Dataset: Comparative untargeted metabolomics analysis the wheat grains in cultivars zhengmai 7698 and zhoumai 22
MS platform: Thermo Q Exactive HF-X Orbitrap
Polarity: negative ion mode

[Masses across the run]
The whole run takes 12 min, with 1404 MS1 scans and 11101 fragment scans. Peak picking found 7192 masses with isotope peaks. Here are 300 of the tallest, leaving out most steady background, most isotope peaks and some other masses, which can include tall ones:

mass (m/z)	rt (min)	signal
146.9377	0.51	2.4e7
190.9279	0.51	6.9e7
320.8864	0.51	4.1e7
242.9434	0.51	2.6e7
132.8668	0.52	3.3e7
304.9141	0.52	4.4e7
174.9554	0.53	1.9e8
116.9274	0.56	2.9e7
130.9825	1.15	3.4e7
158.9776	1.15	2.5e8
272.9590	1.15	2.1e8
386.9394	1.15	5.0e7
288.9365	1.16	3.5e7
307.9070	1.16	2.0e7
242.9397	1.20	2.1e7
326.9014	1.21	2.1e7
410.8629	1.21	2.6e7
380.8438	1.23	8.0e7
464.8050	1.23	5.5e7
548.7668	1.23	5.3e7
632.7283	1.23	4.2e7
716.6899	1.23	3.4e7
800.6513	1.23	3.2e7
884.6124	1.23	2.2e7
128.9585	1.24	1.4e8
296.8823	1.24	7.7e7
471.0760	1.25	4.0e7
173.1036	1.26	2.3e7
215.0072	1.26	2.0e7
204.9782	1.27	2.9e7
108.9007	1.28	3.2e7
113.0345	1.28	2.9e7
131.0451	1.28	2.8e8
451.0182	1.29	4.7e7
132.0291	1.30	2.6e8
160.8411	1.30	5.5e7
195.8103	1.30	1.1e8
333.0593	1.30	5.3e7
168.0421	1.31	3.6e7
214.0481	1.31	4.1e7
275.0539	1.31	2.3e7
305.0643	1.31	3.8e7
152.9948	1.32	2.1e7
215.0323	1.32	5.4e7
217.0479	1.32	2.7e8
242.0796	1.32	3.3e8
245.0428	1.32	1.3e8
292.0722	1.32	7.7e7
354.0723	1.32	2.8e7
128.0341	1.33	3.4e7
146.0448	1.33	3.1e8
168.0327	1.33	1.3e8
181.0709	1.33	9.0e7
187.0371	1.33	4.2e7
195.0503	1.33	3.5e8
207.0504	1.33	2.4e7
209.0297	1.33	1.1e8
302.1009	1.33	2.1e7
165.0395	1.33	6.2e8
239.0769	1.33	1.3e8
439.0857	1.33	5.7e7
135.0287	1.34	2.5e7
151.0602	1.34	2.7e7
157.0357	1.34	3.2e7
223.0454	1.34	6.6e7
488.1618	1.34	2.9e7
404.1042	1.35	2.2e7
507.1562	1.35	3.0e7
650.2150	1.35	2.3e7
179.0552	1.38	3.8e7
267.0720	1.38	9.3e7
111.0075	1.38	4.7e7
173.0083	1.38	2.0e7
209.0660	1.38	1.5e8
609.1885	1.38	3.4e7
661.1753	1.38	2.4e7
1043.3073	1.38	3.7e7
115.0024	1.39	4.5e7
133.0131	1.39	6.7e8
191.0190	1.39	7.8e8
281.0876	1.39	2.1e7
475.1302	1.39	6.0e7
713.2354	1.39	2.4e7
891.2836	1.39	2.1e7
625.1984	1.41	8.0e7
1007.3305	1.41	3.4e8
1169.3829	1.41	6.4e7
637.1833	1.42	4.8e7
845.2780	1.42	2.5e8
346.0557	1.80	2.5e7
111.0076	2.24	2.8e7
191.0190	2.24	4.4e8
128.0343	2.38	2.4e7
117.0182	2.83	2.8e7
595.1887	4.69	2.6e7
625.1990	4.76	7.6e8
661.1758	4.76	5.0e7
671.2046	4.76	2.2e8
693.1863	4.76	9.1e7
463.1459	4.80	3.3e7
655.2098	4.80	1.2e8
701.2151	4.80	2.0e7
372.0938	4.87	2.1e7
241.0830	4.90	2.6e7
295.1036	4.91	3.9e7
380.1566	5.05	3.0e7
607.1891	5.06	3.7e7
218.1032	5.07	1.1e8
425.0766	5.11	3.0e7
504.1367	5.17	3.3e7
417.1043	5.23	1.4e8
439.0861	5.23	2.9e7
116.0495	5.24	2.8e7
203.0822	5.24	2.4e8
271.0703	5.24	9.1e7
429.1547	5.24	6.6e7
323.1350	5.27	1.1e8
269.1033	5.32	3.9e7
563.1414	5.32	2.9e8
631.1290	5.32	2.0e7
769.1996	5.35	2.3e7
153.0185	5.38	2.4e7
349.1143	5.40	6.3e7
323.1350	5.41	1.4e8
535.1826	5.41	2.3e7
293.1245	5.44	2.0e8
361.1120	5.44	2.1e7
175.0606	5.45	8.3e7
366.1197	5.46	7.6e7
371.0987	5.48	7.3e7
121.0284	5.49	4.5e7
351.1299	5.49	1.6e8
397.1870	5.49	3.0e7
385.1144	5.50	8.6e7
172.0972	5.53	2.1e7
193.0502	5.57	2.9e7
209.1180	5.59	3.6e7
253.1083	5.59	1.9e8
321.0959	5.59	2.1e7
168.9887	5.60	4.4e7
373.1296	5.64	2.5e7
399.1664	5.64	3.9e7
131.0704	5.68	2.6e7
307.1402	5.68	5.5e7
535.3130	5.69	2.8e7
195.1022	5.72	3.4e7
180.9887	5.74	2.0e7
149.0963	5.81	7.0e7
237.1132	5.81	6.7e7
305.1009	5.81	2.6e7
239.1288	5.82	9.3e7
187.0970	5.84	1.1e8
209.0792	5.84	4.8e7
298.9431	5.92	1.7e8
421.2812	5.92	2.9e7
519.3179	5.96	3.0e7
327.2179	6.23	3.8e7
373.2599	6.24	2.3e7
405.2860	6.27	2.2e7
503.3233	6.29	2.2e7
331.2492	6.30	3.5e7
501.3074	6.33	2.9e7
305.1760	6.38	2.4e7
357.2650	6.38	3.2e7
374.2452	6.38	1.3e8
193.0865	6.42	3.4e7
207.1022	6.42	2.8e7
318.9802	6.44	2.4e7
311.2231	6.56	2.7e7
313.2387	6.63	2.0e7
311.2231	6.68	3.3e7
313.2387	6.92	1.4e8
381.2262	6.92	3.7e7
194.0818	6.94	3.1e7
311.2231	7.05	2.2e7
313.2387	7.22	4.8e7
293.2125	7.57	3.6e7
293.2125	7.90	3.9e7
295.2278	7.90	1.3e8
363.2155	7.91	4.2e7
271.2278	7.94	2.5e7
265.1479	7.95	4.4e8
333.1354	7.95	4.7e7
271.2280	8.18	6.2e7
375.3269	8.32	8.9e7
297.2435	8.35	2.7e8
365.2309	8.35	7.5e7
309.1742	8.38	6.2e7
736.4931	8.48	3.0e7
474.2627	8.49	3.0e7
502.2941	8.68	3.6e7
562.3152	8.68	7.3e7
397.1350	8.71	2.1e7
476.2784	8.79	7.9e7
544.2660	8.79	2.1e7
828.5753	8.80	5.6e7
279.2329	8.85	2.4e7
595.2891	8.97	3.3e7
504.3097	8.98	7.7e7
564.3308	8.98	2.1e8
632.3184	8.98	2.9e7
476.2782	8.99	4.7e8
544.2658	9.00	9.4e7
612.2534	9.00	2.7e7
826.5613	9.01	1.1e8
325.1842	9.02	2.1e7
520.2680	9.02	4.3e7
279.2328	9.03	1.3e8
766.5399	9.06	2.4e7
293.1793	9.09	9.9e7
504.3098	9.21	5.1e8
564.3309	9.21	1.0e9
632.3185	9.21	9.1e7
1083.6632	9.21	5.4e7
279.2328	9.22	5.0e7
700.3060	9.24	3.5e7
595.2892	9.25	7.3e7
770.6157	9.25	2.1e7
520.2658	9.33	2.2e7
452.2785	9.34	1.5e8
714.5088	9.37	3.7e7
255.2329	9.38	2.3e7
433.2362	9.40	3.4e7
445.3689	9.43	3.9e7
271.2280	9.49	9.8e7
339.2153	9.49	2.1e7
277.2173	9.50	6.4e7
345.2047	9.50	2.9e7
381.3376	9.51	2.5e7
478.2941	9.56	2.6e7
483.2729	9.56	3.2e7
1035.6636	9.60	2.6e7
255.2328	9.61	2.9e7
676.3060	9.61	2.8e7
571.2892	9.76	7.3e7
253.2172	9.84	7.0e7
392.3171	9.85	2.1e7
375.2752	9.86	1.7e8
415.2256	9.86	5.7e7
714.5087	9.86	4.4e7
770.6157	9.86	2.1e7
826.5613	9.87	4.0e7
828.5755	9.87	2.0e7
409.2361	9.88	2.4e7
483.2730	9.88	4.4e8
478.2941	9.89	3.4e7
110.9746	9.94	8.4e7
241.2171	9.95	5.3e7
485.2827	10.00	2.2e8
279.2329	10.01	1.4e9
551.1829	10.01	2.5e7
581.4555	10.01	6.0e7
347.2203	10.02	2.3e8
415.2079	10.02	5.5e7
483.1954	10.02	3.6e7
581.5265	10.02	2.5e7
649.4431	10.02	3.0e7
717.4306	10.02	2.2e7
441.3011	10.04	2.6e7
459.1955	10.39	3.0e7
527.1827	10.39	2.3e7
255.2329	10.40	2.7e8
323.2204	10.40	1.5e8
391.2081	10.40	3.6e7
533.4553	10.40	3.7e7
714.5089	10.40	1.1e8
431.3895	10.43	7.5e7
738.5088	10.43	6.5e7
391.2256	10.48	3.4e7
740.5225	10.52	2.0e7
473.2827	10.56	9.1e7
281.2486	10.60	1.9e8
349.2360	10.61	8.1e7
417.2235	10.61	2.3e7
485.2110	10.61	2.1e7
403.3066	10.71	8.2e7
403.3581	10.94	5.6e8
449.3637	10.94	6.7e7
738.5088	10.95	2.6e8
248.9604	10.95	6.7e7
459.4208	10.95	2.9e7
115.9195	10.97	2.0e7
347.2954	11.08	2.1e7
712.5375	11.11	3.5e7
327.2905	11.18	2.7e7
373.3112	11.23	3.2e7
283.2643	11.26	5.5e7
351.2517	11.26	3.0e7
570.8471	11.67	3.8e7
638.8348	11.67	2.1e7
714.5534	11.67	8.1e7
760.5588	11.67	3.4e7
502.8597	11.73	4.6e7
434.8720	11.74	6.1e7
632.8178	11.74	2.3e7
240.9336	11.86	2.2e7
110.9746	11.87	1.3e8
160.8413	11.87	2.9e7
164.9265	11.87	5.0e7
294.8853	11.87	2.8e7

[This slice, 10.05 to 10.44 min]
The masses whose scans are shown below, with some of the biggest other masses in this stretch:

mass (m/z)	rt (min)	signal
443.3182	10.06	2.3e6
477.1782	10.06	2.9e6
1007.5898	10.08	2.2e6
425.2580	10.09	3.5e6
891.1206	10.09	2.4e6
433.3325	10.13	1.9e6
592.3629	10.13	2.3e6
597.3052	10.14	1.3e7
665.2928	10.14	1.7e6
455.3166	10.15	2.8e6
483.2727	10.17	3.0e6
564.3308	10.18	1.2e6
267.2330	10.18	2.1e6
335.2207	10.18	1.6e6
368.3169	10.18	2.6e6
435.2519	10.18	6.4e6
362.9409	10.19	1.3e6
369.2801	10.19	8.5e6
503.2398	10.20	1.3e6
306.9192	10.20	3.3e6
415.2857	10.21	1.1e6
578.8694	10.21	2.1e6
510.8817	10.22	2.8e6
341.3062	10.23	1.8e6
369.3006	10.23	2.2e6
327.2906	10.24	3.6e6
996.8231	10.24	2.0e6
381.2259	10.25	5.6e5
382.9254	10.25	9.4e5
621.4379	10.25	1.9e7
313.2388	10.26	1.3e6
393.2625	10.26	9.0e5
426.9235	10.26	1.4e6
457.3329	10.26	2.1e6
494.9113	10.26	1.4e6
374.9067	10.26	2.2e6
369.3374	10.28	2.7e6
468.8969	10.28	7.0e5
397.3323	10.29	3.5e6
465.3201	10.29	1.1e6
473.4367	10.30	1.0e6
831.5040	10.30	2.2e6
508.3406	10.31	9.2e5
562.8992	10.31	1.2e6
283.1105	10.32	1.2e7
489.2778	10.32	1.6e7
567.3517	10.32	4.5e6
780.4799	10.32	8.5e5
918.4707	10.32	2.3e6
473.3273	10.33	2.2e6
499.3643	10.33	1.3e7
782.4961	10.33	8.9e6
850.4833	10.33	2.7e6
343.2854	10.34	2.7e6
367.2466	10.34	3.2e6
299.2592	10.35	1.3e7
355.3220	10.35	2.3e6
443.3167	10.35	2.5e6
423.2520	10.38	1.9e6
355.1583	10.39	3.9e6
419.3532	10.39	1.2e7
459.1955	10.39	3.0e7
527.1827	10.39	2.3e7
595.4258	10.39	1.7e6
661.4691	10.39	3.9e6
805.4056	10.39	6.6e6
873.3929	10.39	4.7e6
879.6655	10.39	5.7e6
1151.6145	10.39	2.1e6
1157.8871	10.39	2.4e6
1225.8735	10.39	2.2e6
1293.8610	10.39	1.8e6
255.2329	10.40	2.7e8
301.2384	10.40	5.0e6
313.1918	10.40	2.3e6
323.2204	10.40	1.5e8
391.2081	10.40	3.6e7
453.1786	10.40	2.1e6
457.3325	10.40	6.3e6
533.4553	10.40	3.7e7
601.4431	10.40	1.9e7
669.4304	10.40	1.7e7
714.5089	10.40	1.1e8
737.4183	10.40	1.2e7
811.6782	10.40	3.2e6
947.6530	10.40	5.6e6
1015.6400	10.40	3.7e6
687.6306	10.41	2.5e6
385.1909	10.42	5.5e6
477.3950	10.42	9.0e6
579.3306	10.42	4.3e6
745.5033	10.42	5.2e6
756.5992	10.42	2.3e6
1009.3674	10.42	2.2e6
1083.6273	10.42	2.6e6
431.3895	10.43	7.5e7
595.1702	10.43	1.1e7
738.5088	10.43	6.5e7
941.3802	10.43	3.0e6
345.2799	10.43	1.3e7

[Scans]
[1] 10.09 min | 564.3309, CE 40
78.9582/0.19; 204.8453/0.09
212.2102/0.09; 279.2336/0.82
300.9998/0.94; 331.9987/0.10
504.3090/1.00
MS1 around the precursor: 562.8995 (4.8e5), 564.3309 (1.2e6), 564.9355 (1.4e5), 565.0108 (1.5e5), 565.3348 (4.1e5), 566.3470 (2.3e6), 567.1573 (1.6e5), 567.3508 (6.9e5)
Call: Tentative composition C27H51NO9P-.

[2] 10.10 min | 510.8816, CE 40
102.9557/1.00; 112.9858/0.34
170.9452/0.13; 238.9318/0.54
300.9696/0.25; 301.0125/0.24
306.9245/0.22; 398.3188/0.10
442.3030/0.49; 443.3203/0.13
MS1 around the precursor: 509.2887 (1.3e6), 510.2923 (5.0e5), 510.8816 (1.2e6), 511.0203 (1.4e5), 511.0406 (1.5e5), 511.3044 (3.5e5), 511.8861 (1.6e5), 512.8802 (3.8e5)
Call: Reads as inorganic or metal-containing ion.

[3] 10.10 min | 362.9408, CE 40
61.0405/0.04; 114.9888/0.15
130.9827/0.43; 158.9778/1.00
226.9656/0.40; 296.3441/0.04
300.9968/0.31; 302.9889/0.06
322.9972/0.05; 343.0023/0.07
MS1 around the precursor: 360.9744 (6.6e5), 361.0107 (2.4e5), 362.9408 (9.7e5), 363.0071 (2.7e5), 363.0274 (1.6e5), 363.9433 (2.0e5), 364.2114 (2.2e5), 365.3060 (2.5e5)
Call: Reads as inorganic or metal-containing ion.

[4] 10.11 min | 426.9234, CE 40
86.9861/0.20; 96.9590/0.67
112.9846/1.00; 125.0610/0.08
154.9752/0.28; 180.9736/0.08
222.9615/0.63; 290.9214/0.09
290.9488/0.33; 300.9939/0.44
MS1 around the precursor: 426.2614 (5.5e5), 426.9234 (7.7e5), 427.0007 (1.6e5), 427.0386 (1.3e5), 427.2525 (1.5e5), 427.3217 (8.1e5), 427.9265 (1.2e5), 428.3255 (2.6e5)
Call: Reads as inorganic or metal-containing ion. The spectrum may be mixed.

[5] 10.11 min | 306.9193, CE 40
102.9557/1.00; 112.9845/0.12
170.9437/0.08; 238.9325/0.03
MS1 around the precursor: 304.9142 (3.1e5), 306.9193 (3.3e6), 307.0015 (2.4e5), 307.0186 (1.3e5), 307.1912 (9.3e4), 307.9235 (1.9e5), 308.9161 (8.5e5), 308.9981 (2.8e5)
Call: Reads as inorganic or metal-containing ion.

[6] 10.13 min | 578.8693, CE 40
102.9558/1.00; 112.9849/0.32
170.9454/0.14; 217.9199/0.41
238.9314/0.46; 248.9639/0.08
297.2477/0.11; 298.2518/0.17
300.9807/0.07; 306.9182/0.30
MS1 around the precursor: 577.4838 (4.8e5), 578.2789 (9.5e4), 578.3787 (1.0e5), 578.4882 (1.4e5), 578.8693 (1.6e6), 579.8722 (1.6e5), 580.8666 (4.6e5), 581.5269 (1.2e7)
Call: Reads as inorganic or metal-containing ion.

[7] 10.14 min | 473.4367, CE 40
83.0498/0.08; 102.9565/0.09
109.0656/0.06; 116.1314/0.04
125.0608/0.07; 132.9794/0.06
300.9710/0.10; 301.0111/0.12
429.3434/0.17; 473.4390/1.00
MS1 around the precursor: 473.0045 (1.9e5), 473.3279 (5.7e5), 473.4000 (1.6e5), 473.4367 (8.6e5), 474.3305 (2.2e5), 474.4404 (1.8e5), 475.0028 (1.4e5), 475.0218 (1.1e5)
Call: No formula scored well. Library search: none. The spectrum may be mixed.

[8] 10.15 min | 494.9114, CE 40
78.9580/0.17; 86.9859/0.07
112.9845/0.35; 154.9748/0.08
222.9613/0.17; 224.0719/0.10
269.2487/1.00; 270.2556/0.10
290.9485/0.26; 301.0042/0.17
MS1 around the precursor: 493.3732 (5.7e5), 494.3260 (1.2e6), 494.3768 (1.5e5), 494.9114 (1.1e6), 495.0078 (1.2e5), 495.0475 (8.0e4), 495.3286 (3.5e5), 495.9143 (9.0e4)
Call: Reads as inorganic or metal-containing ion. The spectrum may be mixed.

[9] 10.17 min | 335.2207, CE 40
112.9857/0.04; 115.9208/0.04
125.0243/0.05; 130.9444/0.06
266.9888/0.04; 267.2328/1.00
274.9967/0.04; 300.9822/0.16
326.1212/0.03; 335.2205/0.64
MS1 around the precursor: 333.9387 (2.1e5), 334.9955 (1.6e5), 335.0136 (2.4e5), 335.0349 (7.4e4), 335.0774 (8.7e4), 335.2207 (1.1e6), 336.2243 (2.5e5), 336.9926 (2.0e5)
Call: Tentative composition C20H31O4-.

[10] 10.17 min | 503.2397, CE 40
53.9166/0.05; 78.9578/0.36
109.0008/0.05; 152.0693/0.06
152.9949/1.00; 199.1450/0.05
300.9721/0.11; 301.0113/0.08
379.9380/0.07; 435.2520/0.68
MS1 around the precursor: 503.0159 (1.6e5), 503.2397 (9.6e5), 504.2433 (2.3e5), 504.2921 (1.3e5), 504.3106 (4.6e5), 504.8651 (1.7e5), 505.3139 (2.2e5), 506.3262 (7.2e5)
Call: Tentatively the lipid LPA 18:1 (C21H41O7P, [M-H+HCOONa]-). Another ion of the same compound would help confirm this.
Peak formulas, by exact mass: m/z 78.9578 O3P-

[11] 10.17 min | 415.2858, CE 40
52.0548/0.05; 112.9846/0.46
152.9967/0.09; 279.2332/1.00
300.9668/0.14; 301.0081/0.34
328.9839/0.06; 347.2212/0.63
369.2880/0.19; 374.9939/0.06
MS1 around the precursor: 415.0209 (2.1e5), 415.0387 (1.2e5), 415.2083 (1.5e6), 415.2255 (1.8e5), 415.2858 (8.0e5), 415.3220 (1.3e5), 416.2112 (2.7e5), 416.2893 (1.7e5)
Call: Composition C26H39O4-; not identified further. Another ion of the same compound would help confirm this. The spectrum may be mixed.

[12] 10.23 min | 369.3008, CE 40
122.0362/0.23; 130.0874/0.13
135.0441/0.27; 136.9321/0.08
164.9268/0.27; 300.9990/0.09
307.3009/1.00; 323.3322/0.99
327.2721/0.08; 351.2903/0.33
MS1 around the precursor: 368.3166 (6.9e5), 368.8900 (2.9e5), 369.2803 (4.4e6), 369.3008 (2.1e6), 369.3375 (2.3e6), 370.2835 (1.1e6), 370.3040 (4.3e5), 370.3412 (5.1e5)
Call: Tentative composition C22H41O4-. The spectrum may be mixed.

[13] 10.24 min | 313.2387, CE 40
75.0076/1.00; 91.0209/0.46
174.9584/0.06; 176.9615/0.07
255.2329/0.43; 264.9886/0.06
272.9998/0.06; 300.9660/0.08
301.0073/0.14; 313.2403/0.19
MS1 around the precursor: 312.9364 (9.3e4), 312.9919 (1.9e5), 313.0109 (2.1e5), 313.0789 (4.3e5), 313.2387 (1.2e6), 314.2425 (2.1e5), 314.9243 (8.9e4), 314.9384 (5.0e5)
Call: Composition C18H33O4-; not identified further. A better scan would help confirm this.

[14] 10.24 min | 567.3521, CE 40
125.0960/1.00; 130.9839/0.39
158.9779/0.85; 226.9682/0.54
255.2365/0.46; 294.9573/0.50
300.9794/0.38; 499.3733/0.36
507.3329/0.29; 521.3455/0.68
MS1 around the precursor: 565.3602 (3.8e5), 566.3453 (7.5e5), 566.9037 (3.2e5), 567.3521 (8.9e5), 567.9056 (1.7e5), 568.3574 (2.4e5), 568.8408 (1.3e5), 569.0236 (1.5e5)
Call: Tentative composition C29H52NaO9-. Another ion of the same compound would help confirm this.

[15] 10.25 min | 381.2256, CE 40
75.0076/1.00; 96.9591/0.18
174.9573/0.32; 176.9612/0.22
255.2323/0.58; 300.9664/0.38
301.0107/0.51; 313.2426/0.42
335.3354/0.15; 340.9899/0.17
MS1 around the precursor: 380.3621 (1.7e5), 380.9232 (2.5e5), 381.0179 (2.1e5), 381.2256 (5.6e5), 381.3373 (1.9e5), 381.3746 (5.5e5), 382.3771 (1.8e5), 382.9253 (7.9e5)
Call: Tentative composition C19H34NaO6-. Another ion of the same compound would help confirm this. The spectrum may be mixed.

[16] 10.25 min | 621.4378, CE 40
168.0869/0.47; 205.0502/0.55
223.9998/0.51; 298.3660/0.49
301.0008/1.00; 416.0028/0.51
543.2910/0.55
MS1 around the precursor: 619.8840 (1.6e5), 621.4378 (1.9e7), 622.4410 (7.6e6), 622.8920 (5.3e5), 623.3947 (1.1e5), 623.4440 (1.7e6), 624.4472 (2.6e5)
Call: Composition C36H61O8-; not identified further. A better scan would help confirm this. Some main peaks are unassigned, so the spectrum may be mixed.

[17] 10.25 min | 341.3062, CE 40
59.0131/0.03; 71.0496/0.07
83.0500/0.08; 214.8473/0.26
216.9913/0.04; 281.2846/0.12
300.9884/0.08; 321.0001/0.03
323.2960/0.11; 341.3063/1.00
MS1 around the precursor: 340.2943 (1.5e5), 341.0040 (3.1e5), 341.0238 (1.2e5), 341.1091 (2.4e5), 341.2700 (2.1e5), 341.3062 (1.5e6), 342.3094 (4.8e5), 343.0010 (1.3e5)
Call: No formula scored well. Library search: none.

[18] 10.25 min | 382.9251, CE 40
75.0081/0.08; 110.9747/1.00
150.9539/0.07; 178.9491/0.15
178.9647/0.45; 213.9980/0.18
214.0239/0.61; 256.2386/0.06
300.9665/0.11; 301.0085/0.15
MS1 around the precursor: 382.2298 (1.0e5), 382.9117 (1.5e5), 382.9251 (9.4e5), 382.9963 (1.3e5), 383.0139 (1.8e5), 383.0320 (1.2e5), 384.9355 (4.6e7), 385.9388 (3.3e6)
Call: Reads as inorganic or metal-containing ion.

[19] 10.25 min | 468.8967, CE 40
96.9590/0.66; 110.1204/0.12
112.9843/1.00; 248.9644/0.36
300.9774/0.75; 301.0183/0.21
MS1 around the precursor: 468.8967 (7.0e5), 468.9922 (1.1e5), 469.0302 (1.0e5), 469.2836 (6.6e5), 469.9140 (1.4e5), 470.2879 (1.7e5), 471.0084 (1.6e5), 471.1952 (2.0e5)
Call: Reads as inorganic or metal-containing ion. The spectrum may be mixed.

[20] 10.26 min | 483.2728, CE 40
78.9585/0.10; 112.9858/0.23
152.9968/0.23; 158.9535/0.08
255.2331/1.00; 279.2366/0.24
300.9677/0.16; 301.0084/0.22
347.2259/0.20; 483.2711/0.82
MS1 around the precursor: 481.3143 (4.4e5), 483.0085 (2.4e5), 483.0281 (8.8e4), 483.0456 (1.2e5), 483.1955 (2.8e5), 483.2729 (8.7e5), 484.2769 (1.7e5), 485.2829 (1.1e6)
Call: Composition C22H44O9P-; not identified further. A better scan would help confirm this.

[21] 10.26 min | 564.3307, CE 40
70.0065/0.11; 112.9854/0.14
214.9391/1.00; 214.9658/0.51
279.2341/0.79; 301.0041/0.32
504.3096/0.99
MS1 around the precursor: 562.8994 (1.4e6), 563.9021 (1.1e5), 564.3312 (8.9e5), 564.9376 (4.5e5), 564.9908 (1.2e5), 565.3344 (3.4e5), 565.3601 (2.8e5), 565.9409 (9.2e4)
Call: Tentative composition C27H51NO9P-. A better scan would help confirm this.

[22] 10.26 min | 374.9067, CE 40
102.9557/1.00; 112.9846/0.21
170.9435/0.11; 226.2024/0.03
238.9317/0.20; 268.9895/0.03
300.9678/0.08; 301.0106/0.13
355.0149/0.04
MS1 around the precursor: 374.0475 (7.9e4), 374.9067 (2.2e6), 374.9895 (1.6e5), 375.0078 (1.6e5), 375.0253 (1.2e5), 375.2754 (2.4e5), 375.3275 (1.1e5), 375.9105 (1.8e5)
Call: Reads as salt cluster ion (C5H5O10ClNa5-). A better scan would help confirm this.

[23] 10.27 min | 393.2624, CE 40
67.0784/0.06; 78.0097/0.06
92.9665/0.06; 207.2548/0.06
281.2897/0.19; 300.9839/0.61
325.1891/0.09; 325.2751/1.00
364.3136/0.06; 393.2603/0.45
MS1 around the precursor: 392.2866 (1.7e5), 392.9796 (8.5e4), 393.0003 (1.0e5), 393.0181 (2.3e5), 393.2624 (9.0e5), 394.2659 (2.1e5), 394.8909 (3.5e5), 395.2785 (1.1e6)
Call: Tentative composition C21H38NaO5-. Another ion of the same compound would help confirm this.

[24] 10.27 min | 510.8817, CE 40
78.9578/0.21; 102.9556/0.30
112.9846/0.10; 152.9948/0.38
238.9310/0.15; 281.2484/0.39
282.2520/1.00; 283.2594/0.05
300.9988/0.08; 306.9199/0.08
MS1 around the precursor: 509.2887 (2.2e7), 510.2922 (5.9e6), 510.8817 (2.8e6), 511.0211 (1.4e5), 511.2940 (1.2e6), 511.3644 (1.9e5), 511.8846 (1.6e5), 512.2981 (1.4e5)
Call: Reads as inorganic or metal-containing ion. The spectrum may be mixed.

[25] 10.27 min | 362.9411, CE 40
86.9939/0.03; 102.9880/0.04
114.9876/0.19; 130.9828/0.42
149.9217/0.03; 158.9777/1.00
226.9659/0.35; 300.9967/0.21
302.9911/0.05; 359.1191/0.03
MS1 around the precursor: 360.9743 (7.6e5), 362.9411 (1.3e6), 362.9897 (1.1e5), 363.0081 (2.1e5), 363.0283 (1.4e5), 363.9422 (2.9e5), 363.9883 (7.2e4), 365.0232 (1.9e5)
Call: Reads as inorganic or metal-containing ion.

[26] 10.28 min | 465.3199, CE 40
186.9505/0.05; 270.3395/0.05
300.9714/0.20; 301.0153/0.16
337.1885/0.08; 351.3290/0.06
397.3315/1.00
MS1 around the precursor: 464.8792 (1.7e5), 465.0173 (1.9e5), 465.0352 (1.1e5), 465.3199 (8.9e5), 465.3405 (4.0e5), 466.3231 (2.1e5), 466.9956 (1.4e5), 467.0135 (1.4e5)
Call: Tentative composition C27H45O6-. Another ion of the same compound would help confirm this.

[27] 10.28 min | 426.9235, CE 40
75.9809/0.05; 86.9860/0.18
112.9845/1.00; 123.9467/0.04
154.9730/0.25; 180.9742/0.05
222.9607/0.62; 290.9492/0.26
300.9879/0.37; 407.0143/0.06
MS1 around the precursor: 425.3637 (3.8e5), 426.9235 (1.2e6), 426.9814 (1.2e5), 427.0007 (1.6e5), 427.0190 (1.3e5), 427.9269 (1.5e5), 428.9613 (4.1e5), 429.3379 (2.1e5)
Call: Reads as inorganic or metal-containing ion.

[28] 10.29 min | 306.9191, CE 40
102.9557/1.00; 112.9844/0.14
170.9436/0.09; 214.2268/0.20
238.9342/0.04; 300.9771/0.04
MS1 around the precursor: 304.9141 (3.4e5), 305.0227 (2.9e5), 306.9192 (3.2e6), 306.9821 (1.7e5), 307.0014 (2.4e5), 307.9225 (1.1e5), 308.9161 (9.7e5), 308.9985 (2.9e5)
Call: Reads as inorganic or metal-containing ion.

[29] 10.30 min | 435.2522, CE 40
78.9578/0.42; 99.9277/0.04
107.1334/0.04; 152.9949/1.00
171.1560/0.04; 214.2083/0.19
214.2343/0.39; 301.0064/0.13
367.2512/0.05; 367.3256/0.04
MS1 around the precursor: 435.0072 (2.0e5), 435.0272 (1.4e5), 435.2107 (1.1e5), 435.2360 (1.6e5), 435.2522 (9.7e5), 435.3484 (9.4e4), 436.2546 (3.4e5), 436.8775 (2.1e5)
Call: Comes out with scan 10, and the two masses fit one molecule, C21H41O7P, as [M-H+HCOONa]- there and [M-H]- here. That would make the ion C21H40O7P-.
Peak formulas, by exact mass: m/z 78.9578 O3P-; m/z 152.9949 C3H6O5P-

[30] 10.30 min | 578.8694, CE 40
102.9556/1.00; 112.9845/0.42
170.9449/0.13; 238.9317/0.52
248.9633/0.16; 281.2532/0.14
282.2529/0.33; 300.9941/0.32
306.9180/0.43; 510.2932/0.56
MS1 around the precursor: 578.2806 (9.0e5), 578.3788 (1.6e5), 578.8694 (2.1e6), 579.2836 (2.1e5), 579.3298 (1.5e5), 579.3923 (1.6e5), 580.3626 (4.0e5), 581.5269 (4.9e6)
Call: Reads as inorganic or metal-containing ion.

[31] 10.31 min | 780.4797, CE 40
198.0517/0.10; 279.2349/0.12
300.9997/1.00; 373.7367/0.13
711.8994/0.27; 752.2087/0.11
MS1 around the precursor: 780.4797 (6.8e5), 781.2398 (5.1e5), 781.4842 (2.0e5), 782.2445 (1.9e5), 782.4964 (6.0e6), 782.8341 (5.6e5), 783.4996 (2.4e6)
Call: Tentative composition C42H71NO10P-. A better scan would help confirm this.

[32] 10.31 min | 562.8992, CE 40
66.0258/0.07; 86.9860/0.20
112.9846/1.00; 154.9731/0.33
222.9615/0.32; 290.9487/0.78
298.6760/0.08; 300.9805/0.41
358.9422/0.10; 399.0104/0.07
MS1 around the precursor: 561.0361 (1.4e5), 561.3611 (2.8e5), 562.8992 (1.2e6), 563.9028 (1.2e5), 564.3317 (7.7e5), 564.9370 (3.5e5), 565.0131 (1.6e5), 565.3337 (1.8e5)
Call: Reads as inorganic or metal-containing ion.

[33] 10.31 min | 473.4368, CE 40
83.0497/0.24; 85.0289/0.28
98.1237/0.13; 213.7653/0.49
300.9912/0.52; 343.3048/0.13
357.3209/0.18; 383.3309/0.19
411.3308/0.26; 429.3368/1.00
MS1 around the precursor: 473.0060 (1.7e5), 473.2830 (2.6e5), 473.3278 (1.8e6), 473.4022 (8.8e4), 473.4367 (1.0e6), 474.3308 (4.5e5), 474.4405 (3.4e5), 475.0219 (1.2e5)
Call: No formula scored well. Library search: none. The spectrum may be mixed.

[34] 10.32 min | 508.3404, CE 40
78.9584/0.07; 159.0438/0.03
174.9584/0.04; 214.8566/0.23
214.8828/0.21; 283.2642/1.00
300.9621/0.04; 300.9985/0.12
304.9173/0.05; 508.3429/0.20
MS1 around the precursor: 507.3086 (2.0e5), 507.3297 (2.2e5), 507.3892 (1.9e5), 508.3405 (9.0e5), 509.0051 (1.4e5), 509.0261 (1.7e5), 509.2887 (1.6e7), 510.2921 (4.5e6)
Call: Tentative composition C25H51NO7P-. Another ion of the same compound would help confirm this.

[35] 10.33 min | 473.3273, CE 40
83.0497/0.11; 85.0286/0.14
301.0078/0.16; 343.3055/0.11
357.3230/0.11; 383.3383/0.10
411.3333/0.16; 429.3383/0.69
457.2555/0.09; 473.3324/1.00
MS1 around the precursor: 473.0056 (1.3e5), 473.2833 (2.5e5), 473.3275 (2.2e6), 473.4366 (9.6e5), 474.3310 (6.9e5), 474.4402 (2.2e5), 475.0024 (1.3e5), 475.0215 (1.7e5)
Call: Tentative composition C29H45O5-.

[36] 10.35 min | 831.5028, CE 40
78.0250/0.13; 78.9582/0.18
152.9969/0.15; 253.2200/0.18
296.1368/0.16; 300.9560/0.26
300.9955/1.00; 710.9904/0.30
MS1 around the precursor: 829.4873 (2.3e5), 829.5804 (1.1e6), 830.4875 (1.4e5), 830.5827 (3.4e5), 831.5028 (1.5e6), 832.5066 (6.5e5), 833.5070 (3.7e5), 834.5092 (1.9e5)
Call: Tentative composition C43H76O13P-.
Peak formulas, by exact mass: m/z 78.9582 O3P-

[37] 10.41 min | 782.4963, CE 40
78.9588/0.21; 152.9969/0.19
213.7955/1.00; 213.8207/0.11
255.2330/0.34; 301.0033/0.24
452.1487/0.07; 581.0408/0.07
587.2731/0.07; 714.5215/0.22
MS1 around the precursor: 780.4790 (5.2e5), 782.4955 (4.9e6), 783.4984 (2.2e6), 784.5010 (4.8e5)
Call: Tentative composition C40H74NNaO10P-. Another ion of the same compound would help confirm this.

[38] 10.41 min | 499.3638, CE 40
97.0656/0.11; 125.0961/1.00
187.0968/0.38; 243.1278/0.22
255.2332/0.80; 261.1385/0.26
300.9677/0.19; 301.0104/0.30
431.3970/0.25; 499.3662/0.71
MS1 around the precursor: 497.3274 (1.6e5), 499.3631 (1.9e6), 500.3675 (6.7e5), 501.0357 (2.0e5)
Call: No formula scored well. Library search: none.

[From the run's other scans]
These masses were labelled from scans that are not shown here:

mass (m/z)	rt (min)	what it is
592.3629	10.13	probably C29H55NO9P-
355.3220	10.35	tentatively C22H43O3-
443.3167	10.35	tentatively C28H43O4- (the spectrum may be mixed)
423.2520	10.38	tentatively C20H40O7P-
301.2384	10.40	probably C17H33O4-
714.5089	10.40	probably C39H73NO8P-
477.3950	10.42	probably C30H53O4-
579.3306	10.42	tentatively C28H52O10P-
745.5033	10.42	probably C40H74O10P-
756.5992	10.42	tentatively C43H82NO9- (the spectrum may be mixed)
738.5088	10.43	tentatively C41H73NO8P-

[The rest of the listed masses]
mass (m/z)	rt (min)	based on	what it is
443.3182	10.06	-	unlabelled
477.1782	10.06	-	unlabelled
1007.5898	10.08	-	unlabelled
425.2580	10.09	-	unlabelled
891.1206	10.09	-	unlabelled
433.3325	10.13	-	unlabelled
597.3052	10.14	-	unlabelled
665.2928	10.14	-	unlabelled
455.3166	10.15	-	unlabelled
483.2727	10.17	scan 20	probably C22H44O9P-
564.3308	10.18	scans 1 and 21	tentatively C27H51NO9P-
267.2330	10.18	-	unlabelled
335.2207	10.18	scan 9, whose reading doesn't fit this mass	unlabelled
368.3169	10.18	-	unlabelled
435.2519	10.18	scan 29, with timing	probably [M-H]- of the molecule that gives 503.2398 (tentatively LPA 18:1)
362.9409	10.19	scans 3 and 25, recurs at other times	probably an inorganic or metal-containing ion (perhaps background, or a peak's tail)
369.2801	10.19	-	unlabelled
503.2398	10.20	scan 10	tentatively LPA 18:1, C21H41O7P [M-H+HCOONa]-
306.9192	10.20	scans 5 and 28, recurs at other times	probably an inorganic or metal-containing ion (perhaps background, or a peak's tail)
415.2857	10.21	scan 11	probably C26H39O4- (the spectrum may be mixed)
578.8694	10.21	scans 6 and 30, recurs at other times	probably an inorganic or metal-containing ion (perhaps background, or a peak's tail)
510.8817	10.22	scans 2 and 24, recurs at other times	probably an inorganic or metal-containing ion (perhaps background, or a peak's tail)
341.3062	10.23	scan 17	unlabelled
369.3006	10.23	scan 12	tentatively C22H41O4- (the spectrum may be mixed)
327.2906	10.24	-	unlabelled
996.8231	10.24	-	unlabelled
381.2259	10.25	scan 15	tentatively C19H34NaO6- (the spectrum may be mixed)
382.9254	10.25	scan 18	probably an inorganic or metal-containing ion
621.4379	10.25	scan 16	probably C36H61O8- (the spectrum may be mixed)
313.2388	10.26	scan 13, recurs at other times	probably C18H33O4- (perhaps background, or a peak's tail)
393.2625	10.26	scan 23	tentatively C21H38NaO5-
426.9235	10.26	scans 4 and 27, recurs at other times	probably an inorganic or metal-containing ion (perhaps background, or a peak's tail)
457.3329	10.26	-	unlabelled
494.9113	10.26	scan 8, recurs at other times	probably an inorganic or metal-containing ion (perhaps background, or a peak's tail)
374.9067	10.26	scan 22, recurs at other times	probably a salt cluster ion (perhaps background, or a peak's tail)
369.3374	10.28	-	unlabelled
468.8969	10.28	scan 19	probably an inorganic or metal-containing ion
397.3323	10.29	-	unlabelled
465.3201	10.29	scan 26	tentatively C27H45O6-
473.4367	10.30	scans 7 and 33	unlabelled
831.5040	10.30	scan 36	tentatively C43H76O13P-
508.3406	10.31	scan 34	tentatively C25H51NO7P-
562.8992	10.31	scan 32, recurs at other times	probably an inorganic or metal-containing ion (perhaps background, or a peak's tail)
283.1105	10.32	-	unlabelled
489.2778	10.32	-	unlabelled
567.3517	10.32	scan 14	tentatively C29H52NaO9-
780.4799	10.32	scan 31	tentatively C42H71NO10P-
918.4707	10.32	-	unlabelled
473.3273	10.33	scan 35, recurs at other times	tentatively C29H45O5- (perhaps background, or a peak's tail)
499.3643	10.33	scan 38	unlabelled
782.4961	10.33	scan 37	tentatively C40H74NNaO10P-
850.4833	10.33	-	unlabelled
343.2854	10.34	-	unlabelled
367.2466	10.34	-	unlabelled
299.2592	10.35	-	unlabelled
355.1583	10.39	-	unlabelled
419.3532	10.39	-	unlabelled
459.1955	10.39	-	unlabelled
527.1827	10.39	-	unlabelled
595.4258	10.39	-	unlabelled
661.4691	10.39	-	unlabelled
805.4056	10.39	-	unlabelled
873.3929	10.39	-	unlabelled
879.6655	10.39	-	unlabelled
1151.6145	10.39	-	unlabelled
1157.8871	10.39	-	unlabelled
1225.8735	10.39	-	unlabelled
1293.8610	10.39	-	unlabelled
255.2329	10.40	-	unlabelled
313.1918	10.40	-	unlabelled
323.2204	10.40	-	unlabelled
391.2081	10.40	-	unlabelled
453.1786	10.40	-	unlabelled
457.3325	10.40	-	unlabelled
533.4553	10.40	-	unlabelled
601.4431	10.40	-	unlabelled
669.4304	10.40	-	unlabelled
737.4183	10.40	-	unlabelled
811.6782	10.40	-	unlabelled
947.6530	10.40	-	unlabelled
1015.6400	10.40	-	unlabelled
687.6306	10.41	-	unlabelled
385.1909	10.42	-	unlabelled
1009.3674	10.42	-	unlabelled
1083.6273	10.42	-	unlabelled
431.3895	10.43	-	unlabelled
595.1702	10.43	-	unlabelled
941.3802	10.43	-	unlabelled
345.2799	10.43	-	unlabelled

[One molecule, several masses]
- At 10.20 min, 2 masses probably come from one molecule, tentatively LPA 18:1 (C21H41O7P): 503.2398 [M-H+HCOONa]- and 435.2519 [M-H]-.